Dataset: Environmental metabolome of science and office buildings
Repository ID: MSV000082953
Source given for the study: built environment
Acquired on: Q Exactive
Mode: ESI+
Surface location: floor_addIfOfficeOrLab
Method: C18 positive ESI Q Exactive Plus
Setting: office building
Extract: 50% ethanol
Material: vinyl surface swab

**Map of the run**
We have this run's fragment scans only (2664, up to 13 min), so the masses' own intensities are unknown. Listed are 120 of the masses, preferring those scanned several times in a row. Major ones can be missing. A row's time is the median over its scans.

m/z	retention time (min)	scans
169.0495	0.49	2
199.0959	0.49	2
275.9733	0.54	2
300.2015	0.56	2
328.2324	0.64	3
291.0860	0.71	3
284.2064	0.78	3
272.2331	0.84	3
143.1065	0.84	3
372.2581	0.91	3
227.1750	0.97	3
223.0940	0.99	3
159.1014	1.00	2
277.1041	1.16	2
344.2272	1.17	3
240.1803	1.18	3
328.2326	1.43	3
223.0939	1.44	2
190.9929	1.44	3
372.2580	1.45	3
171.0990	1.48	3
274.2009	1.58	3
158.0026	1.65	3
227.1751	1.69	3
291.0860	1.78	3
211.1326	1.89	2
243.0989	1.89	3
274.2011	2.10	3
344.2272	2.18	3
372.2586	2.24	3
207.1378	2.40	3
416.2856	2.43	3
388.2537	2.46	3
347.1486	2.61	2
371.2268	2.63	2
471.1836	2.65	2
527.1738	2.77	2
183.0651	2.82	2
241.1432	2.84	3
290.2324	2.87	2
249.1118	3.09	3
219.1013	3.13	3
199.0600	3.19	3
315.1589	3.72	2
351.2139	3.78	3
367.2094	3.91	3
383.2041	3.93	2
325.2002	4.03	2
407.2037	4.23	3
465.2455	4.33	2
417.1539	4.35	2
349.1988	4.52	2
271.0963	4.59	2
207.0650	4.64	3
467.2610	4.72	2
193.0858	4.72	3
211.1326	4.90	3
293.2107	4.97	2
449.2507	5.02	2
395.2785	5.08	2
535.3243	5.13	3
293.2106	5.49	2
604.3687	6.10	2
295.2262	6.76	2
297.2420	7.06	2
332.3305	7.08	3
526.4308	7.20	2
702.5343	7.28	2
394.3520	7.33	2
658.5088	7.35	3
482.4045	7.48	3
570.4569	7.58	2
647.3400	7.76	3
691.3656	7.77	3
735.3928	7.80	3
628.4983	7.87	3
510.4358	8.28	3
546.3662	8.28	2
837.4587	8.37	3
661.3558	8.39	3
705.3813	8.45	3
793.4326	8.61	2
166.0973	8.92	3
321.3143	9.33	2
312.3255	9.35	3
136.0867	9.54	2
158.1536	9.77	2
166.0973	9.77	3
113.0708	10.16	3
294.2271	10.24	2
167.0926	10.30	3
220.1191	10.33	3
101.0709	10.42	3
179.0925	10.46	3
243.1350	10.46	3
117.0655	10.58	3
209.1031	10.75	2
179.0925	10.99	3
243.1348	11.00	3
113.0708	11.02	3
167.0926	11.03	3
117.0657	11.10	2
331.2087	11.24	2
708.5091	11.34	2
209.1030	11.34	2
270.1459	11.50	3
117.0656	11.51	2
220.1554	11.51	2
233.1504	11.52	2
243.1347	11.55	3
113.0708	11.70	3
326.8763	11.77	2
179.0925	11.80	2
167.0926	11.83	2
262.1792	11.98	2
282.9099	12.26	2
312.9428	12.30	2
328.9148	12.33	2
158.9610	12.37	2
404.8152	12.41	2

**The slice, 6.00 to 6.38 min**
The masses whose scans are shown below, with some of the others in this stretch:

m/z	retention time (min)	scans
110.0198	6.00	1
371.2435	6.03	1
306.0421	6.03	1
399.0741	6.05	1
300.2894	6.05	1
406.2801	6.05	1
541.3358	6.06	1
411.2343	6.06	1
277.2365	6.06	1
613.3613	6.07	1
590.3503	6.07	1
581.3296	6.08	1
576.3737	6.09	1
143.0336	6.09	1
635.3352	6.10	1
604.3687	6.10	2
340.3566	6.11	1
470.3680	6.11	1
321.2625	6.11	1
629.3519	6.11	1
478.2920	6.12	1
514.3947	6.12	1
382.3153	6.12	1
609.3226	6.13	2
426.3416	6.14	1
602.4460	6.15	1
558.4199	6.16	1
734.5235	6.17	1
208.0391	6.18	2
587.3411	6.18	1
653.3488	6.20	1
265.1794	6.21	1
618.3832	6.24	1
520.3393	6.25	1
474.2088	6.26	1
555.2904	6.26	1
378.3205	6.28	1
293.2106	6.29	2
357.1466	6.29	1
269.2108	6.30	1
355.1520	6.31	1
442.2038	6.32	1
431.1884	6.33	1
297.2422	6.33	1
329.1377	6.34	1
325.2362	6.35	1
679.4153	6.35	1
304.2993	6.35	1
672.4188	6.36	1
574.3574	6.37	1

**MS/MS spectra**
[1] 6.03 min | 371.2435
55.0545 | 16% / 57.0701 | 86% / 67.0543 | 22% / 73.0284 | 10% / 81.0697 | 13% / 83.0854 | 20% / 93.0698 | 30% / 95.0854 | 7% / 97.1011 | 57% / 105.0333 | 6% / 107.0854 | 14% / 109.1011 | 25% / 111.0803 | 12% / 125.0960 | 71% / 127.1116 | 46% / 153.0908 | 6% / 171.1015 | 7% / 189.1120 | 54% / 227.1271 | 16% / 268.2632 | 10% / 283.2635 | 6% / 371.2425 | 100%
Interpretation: Best ion formula, uncertain: C20H35O6+. Estimated probability 0.88.
Assigned peaks: 55.0545: C4H7+; 57.0701: C4H9+; 67.0543: C5H7+; 73.0284: C3H5O2+; 81.0697: C6H9+; 83.0854: C6H11+; 93.0698: C7H9+; 95.0854: C7H11+; 97.1011: C7H13+; 105.0333: C7H5O+; 107.0854: C8H11+; 109.1011: C8H13+; 111.0803: C7H11O+; 125.0960: C8H13O+; 127.1116: C8H15O+; 153.0908: C9H13O2+; 171.1015: C9H15O3+; 189.1120: C9H17O4+; 227.1271: C12H19O4+; 283.2635: C18H35O2+; 371.2425: precursor

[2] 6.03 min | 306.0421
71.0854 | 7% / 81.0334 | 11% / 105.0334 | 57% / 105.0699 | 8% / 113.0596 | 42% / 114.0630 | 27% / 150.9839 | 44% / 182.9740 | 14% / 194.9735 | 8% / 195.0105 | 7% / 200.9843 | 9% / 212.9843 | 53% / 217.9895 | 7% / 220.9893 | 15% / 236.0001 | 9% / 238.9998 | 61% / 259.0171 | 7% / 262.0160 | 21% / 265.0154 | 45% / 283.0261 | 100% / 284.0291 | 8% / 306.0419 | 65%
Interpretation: Probably not a sample metabolite as such: iron adduct ion, FeC13H16NO4+. Estimated probability 0.60.

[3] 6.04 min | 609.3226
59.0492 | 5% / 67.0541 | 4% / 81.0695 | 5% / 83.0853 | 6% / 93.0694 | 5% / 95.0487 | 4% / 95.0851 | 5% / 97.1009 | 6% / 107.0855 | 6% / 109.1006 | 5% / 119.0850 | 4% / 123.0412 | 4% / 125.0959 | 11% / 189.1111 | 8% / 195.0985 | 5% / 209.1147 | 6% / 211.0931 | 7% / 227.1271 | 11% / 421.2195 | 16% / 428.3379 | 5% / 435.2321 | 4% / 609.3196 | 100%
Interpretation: By mass alone: 125.0959 C8H13O+, 119.0850 C9H11+, 109.1006 C8H13+, 107.0855 C8H11+, 97.1009 C7H13+, 95.0851 C7H11+, 95.0487 C6H7O+, 93.0694 C7H9+, 83.0853 C6H11+, 81.0695 C6H9+, 67.0541 C5H7+, 59.0492 C3H7O+. No formula scored well. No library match.

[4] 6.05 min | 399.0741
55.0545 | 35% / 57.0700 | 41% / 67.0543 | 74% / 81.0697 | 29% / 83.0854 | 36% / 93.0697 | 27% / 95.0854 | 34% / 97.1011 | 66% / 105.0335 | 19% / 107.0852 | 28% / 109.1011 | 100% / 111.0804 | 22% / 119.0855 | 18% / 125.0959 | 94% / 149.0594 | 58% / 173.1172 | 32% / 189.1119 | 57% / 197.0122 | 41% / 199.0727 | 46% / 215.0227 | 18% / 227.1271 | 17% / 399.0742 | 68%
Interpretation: By mass alone: 173.1172 C9H17O3+, 125.0959 C8H13O+, 119.0855 C9H11+, 111.0804 C7H11O+, 109.1011 C8H13+, 107.0852 C8H11+, 97.1011 C7H13+, 95.0854 C7H11+, 93.0697 C7H9+, 83.0854 C6H11+, 81.0697 C6H9+, 67.0543 C5H7+, 57.0700 C4H9+, 55.0545 C4H7+. No formula scored well. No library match.

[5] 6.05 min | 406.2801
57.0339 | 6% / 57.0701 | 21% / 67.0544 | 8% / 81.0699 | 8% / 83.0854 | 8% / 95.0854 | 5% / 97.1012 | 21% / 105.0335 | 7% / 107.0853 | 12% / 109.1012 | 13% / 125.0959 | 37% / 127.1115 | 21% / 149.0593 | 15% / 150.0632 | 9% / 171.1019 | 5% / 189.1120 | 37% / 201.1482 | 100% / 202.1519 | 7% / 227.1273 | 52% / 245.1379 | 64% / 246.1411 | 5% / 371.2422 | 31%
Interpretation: Best ion formula, uncertain: C20H40NO7+.
Assigned peaks: 57.0339: C3H5O+; 57.0701: C4H9+; 67.0544: C5H7+; 81.0699: C6H9+; 83.0854: C6H11+; 95.0854: C7H11+; 97.1012: C7H13+; 105.0335: C7H5O+; 107.0853: C8H11+; 109.1012: C8H13+; 125.0959: C8H13O+; 127.1115: C8H15O+; 149.0593: C9H9O2+; 171.1019: C9H15O3+; 189.1120: C9H17O4+; 201.1482: C11H21O3+; 245.1379: C12H21O5+; 371.2422: C20H35O6+

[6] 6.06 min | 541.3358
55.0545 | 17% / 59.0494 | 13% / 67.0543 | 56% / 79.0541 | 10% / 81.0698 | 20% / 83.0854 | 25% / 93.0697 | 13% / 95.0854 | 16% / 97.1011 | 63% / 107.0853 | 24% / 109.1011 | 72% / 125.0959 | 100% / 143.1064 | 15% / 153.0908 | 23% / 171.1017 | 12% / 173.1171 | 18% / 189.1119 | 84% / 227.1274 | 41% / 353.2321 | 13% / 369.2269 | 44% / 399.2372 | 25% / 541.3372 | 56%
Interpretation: Best ion formula, uncertain: C29H49O9+. This scan alone may not settle the call. Estimated probability 0.75.
Assigned peaks: 55.0545: C4H7+; 59.0494: C3H7O+; 67.0543: C5H7+; 79.0541: C6H7+; 81.0698: C6H9+; 83.0854: C6H11+; 93.0697: C7H9+; 95.0854: C7H11+; 97.1011: C7H13+; 107.0853: C8H11+; 109.1011: C8H13+; 125.0959: C8H13O+; 143.1064: C8H15O2+; 153.0908: C9H13O2+; 171.1017: C9H15O3+; 173.1171: C9H17O3+; 189.1119: C9H17O4+; 227.1274: C12H19O4+; 353.2321: C20H33O5+; 369.2269: C20H33O6+; 399.2372: C21H35O7+; 541.3372: precursor

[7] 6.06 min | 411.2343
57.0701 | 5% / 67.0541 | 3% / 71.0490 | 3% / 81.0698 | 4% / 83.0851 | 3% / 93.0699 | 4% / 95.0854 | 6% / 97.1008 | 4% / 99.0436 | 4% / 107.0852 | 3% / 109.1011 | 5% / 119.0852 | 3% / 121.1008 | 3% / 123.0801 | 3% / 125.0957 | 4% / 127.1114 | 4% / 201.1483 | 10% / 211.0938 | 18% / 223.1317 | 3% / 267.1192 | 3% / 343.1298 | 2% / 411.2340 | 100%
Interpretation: Best ion formula, uncertain: C20H36NaO7+.
Assigned peaks: 57.0701: C4H9+; 67.0541: C5H7+; 71.0490: C4H7O+; 81.0698: C6H9+; 83.0851: C6H11+; 93.0699: C7H9+; 95.0854: C7H11+; 97.1008: C7H13+; 99.0436: C5H7O2+; 107.0852: C8H11+; 109.1011: C8H13+; 119.0852: C9H11+; 121.1008: C9H13+; 123.0801: C8H11O+; 125.0957: C8H13O+; 127.1114: C8H15O+; 201.1483: C11H21O3+; 211.0938: C9H16NaO4+; 223.1317: C13H19O3+; 267.1192: C12H20NaO5+; 411.2340: precursor

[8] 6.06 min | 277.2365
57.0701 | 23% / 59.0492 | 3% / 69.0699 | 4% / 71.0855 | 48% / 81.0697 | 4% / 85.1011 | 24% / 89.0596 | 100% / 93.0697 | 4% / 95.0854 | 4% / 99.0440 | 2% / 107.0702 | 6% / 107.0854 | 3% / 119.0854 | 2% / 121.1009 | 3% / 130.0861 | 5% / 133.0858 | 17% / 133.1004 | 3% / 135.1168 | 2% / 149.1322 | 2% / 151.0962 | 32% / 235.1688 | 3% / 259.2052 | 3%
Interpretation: [M+H]+ of C15H32O4; best candidate, uncertain: 2-[2-(2-nonoxyethoxy)ethoxy]ethanol, CCCCCCCCCOCCOCCOCCO. Estimated probability 0.62. Class: Organooxygen compounds.
Assigned peaks: 57.0701: C4H9+; 69.0699: C5H9+; 71.0855: C5H11+; 85.1011: C6H13+; 93.0697: C7H9+; 107.0702: C4H11O3+; 151.0962: C6H15O4+
Possible structures for C15H32O4 [M+H]+ (probability): 2-[2-(2-nonoxyethoxy)ethoxy]ethanol, CCCCCCCCCOCCOCCOCCO: 0.62; not listed: 0.38

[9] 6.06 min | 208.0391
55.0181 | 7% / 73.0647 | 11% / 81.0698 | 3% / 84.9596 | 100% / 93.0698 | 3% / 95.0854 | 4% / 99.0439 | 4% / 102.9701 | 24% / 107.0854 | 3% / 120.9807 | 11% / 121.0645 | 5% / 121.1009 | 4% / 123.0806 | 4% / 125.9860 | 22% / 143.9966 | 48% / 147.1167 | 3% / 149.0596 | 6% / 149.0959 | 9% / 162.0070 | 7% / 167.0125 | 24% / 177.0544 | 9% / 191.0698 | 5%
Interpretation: Probably not a sample metabolite as such: calcium adduct ion, CaC7H10N3O2+. This scan alone may not settle the call. Estimated probability 0.79.

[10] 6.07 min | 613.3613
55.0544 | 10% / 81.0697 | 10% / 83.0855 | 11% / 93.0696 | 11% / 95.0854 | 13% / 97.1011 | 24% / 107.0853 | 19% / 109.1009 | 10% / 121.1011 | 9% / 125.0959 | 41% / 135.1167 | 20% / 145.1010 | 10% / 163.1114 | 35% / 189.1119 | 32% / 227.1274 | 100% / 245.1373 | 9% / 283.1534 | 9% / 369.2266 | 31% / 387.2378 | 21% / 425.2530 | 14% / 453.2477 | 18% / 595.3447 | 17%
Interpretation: By mass alone: 163.1114 C11H15O+, 145.1010 C11H13+, 135.1167 C10H15+, 125.0959 C8H13O+, 121.1011 C9H13+, 109.1009 C8H13+, 107.0853 C8H11+, 97.1011 C7H13+, 95.0854 C7H11+, 93.0696 C7H9+, 83.0855 C6H11+, 81.0697 C6H9+, 55.0544 C4H7+. No formula scored well. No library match.

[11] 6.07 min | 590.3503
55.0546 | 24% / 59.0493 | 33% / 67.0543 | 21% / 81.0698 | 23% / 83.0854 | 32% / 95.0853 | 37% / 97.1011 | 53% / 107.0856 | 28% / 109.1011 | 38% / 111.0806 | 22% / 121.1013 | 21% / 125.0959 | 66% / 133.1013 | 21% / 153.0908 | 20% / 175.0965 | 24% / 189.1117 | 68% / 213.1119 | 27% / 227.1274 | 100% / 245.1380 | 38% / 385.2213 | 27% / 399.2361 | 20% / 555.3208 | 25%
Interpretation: By mass alone: 153.0908 C9H13O2+, 133.1013 C10H13+, 125.0959 C8H13O+, 121.1013 C9H13+, 111.0806 C7H11O+, 109.1011 C8H13+, 107.0856 C8H11+, 97.1011 C7H13+, 95.0853 C7H11+, 83.0854 C6H11+, 81.0698 C6H9+, 67.0543 C5H7+, 59.0493 C3H7O+, 55.0546 C4H7+. No formula scored well. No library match.

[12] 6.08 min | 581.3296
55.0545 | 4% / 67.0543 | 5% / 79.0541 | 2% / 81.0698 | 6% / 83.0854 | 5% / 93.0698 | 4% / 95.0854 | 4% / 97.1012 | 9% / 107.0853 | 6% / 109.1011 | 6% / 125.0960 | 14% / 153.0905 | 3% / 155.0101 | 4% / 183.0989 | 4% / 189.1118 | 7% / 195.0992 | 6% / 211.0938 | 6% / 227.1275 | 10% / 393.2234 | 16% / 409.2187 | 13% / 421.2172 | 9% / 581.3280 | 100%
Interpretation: Best ion formula, uncertain: C29H50NaO10+.
Assigned peaks: 55.0545: C4H7+; 67.0543: C5H7+; 79.0541: C6H7+; 81.0698: C6H9+; 83.0854: C6H11+; 93.0698: C7H9+; 95.0854: C7H11+; 97.1012: C7H13+; 107.0853: C8H11+; 109.1011: C8H13+; 125.0960: C8H13O+; 153.0905: C9H13O2+; 183.0989: C8H16NaO3+; 189.1118: C9H17O4+; 195.0992: C9H16NaO3+; 211.0938: C9H16NaO4+; 227.1275: C12H19O4+; 393.2234: C20H34NaO6+; 409.2187: C20H34NaO7+; 581.3280: precursor

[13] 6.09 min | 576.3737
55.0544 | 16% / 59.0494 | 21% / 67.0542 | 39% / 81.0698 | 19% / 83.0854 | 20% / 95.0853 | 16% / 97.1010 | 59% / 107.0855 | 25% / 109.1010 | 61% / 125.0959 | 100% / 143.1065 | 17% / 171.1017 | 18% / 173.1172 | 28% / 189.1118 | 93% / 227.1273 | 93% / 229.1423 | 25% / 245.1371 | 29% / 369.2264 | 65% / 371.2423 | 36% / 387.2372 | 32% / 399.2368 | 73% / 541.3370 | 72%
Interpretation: Best ion formula, uncertain: C29H54NO10+.
Assigned peaks: 55.0544: C4H7+; 59.0494: C3H7O+; 67.0542: C5H7+; 81.0698: C6H9+; 83.0854: C6H11+; 95.0853: C7H11+; 97.1010: C7H13+; 107.0855: C8H11+; 109.1010: C8H13+; 125.0959: C8H13O+; 143.1065: C8H15O2+; 171.1017: C9H15O3+; 173.1172: C9H17O3+; 189.1118: C9H17O4+; 227.1273: C12H19O4+; 229.1423: C12H21O4+; 245.1371: C12H21O5+; 369.2264: C20H33O6+; 371.2423: C20H35O6+; 387.2372: C20H35O7+; 399.2368: C21H35O7+; 541.3370: C29H49O9+

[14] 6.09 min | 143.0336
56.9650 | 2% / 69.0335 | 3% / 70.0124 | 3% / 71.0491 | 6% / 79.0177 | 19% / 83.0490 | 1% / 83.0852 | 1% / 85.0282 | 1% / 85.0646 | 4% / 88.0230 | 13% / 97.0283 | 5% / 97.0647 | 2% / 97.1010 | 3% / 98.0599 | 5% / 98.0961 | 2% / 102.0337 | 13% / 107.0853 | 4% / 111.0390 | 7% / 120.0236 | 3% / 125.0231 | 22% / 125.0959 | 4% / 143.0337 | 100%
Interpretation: C6H7O4+; most likely C6H6O4 as [M+H]+. No structure assigned.

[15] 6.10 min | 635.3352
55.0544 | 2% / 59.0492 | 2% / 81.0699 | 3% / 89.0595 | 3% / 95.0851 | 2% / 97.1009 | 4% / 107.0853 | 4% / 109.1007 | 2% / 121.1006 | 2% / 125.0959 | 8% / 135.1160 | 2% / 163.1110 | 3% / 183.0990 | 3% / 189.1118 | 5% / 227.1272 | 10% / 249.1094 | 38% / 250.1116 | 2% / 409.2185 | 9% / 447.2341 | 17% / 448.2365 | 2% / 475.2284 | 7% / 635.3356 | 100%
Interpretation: By mass alone: 125.0959 C8H13O+, 121.1006 C9H13+, 109.1007 C8H13+, 107.0853 C8H11+, 97.1009 C7H13+, 95.0851 C7H11+, 89.0595 C4H9O2+, 81.0699 C6H9+, 59.0492 C3H7O+, 55.0544 C4H7+. No formula scored well. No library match.

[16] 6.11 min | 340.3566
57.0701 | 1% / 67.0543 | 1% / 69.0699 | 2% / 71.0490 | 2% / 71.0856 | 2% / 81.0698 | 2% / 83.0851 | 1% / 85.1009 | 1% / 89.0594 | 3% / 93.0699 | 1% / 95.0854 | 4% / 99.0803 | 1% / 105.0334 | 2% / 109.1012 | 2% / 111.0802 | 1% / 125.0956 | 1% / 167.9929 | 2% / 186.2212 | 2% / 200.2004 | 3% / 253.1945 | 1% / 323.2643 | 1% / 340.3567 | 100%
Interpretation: C22H46NO+; most likely C22H45NO as [M+H]+. No structure assigned. Estimated probability 0.71.
Assigned peaks: 57.0701: C4H9+; 67.0543: C5H7+; 69.0699: C5H9+; 71.0490: C4H7O+; 71.0856: C5H11+; 81.0698: C6H9+; 83.0851: C6H11+; 85.1009: C6H13+; 93.0699: C7H9+; 95.0854: C7H11+; 99.0803: C6H11O+; 109.1012: C8H13+; 111.0802: C7H11O+; 125.0956: C8H13O+; 186.2212: C12H28N+; 200.2004: C12H26NO+; 340.3567: precursor

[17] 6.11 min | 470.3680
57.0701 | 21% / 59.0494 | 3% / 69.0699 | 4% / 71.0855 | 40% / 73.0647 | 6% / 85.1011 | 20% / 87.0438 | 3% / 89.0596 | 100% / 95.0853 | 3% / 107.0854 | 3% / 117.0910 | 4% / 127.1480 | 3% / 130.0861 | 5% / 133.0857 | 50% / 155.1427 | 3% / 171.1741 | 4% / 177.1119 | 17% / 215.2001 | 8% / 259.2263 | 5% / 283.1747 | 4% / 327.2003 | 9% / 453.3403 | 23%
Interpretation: Tentatively CCCCCCCCCOCCOCCOCCOCCOCCOCCOCCO or a related isomer (C23H48O8, [M+NH4]+). Estimated probability 0.52. Class: Organooxygen compounds.
Assigned peaks: 57.0701: C4H9+; 69.0699: C5H9+; 71.0855: C5H11+; 73.0647: C4H9O+; 85.1011: C6H13+; 89.0596: C4H9O2+; 133.0857: C6H13O3+; 171.1741: C11H23O+; 177.1119: C8H17O4+; 215.2001: C13H27O2+; 327.2003: C14H31O8+; 453.3403: C23H49O8+
Possible structures for C23H48O8 [M+NH4]+ (probability): CCCCCCCCCOCCOCCOCCOCCOCCOCCOCCO: 0.39; not listed: 0.61

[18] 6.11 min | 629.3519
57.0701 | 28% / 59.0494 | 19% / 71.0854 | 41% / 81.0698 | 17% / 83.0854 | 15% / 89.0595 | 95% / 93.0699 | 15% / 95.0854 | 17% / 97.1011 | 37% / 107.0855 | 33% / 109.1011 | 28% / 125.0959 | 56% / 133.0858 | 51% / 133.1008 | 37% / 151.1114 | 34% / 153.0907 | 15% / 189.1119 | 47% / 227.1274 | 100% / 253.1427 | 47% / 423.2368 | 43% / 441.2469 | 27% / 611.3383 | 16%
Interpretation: C32H53O12+; most likely C32H52O12 as [M+H]+. No structure assigned. Estimated probability 0.75.
Assigned peaks: 57.0701: C4H9+; 59.0494: C3H7O+; 71.0854: C5H11+; 81.0698: C6H9+; 83.0854: C6H11+; 89.0595: C4H9O2+; 93.0699: C7H9+; 95.0854: C7H11+; 97.1011: C7H13+; 107.0855: C8H11+; 109.1011: C8H13+; 125.0959: C8H13O+; 133.0858: C6H13O3+; 133.1008: C10H13+; 151.1114: C10H15O+; 153.0907: C9H13O2+; 189.1119: C9H17O4+; 227.1274: C12H19O4+; 253.1427: C14H21O4+; 423.2368: C23H35O7+; 441.2469: C23H37O8+

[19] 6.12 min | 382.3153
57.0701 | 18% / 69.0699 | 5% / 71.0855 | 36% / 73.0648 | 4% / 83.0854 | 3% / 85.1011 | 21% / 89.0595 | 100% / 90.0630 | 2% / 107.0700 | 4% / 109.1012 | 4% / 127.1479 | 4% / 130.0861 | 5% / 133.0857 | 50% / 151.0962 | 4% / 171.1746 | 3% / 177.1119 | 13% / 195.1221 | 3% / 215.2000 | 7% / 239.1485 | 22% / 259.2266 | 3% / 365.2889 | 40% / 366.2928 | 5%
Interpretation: Tentatively 3,6,9,12,15-Pentaoxatetracosan-1-ol, CCCCCCCCCOCCOCCOCCOCCOCCO or a related isomer (C19H40O6, [M+NH4]+). Estimated probability 0.51.
Assigned peaks: 57.0701: C4H9+; 69.0699: C5H9+; 71.0855: C5H11+; 85.1011: C6H13+; 89.0595: C4H9O2+; 133.0857: C6H13O3+; 151.0962: C6H15O4+; 177.1119: C8H17O4+; 239.1485: C10H23O6+; 365.2889: C19H41O6+
Possible structures for C19H40O6 [M+NH4]+ (probability): 3,6,9,12,15-Pentaoxatetracosan-1-ol, CCCCCCCCCOCCOCCOCCOCCOCCO: 0.31; CC(C)CCCCCCOCCOCCOCCOCCOCCO: 0.06; CCC(C)CCCCCOCCOCCOCCOCCOCCO: 0.05; not listed: 0.58

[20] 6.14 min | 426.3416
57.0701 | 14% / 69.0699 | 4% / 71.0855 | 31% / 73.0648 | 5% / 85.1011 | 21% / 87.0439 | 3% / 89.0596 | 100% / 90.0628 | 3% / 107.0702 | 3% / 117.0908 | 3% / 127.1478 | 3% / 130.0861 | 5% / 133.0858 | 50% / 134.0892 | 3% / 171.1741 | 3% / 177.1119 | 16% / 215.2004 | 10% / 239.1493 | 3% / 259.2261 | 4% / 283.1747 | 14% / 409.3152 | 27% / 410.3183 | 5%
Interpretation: Tentatively CCCCCCCCCOCCOCCOCCOCCOCCOCCO or a related isomer (C21H44O7, [M+NH4]+). Estimated probability 0.51. Class: Organooxygen compounds.
Assigned peaks: 57.0701: C4H9+; 71.0855: C5H11+; 73.0648: C4H9O+; 85.1011: C6H13+; 89.0596: C4H9O2+; 133.0858: C6H13O3+; 177.1119: C8H17O4+; 215.2004: C13H27O2+; 283.1747: C12H27O7+; 409.3152: C21H45O7+
Possible structures for C21H44O7 [M+NH4]+ (probability): CCCCCCCCCOCCOCCOCCOCCOCCOCCO: 0.37; CC(C)CCCCCCOCCOCCOCCOCCOCCOCCO (in silico): 0.04; not listed: 0.59

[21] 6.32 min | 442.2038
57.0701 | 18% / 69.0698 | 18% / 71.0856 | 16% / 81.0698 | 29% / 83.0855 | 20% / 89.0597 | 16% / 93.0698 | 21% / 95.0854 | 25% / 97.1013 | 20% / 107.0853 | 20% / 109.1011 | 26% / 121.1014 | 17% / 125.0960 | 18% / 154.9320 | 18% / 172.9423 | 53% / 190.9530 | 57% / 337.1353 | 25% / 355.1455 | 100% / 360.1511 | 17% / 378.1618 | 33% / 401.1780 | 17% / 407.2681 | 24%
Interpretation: By mass alone: 125.0960 C8H13O+, 121.1014 C9H13+, 109.1011 C8H13+, 107.0853 C8H11+, 97.1013 C7H13+, 95.0854 C7H11+, 93.0698 C7H9+, 89.0597 C4H9O2+, 83.0855 C6H11+, 81.0698 C6H9+, 71.0856 C5H11+, 69.0698 C5H9+, 57.0701 C4H9+. Often a marker: 89.0597 (polyethylene glycol unit); isomers are possible. No formula scored well. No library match.

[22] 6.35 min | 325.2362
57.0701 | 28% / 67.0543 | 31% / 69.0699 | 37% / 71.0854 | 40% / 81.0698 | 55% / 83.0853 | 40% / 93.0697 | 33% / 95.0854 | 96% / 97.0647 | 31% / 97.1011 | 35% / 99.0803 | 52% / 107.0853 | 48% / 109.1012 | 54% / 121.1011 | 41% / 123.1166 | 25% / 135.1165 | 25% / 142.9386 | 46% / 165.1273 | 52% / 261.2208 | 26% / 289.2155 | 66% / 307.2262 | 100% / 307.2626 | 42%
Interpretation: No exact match. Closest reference: 8-hydroxy-8-(3-octyloxiran-2-yl)octanoic acid, CCCCCCCCC1OC1C(O)CCCCCCC(=O)O ([M+H-H2O]+ 297.2424), shifted by +27.9949 (+CO). That gives C19H33O4+. The scaffold is a hypothesis.
Assigned peaks: 57.0701: C4H9+; 67.0543: C5H7+; 69.0699: C5H9+; 71.0854: C5H11+; 81.0698: C6H9+; 83.0853: C6H11+; 93.0697: C7H9+; 95.0854: C7H11+; 97.0647: C6H9O+; 97.1011: C7H13+; 99.0803: C6H11O+; 107.0853: C8H11+; 109.1012: C8H13+; 121.1011: C9H13+; 123.1166: C9H15+; 135.1165: C10H15+; 165.1273: C11H17O+; 261.2208: C18H29O+; 289.2155: C19H29O2+; 307.2262: C19H31O3+

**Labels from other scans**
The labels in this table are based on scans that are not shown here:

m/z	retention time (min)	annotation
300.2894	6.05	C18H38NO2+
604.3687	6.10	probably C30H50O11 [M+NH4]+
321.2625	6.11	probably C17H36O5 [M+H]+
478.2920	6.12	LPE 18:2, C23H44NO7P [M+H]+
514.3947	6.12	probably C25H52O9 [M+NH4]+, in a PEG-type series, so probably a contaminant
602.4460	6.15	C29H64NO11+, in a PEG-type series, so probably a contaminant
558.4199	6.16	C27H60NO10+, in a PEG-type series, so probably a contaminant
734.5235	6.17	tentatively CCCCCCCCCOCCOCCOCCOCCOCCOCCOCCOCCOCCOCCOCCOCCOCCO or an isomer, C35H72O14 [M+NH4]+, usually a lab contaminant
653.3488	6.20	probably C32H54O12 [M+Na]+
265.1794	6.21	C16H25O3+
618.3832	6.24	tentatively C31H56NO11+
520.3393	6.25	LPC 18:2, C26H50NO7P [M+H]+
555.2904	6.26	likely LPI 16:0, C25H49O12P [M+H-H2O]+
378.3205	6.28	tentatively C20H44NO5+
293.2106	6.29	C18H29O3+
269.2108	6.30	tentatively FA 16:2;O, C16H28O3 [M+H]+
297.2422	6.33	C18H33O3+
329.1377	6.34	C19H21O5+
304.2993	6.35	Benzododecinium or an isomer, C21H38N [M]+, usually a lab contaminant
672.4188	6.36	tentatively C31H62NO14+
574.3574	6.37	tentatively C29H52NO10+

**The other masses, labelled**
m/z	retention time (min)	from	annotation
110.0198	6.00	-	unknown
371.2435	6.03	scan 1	tentatively C20H35O6+
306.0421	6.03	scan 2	probably an iron adduct ion
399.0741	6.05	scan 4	unknown
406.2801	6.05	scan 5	tentatively C20H40NO7+
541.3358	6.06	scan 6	tentatively C29H49O9+
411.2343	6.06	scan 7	tentatively C20H36NaO7+
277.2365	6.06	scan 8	tentatively 2-[2-(2-nonoxyethoxy)ethoxy]ethanol, C15H32O4 [M+H]+, usually a lab contaminant
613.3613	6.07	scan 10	unknown
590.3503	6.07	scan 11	unknown
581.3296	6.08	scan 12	tentatively C29H50NaO10+
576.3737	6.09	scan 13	tentatively C29H54NO10+
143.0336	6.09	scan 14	probably C6H6O4 [M+H]+
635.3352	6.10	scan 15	unknown
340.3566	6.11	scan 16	probably C22H45NO [M+H]+
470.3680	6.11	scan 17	tentatively CCCCCCCCCOCCOCCOCCOCCOCCOCCOCCO or an isomer, C23H48O8 [M+NH4]+, usually a lab contaminant
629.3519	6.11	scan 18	probably C32H52O12 [M+H]+
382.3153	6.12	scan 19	tentatively 3,6,9,12,15-Pentaoxatetracosan-1-ol or an isomer, C19H40O6 [M+NH4]+, usually a lab contaminant
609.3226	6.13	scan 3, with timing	probably [M+Na]+ of the molecule that gives 604.3687 (C30H50O11)
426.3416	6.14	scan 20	tentatively CCCCCCCCCOCCOCCOCCOCCOCCOCCO or an isomer, C21H44O7 [M+NH4]+, usually a lab contaminant
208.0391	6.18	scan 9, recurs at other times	probably a calcium adduct ion (perhaps background, or a peak's tail)
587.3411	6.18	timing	probably [M+H]+ of the molecule that gives 604.3687 (C30H50O11)
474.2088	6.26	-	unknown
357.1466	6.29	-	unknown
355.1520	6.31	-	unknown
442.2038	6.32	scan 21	unknown
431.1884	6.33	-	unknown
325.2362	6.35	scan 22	C19H33O4+
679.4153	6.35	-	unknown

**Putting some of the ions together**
- At 6.10 min, 3 masses probably come from one molecule, C30H50O11: 604.3687 [M+NH4]+, 587.3411 [M+H]+ and 609.3226 [M+Na]+.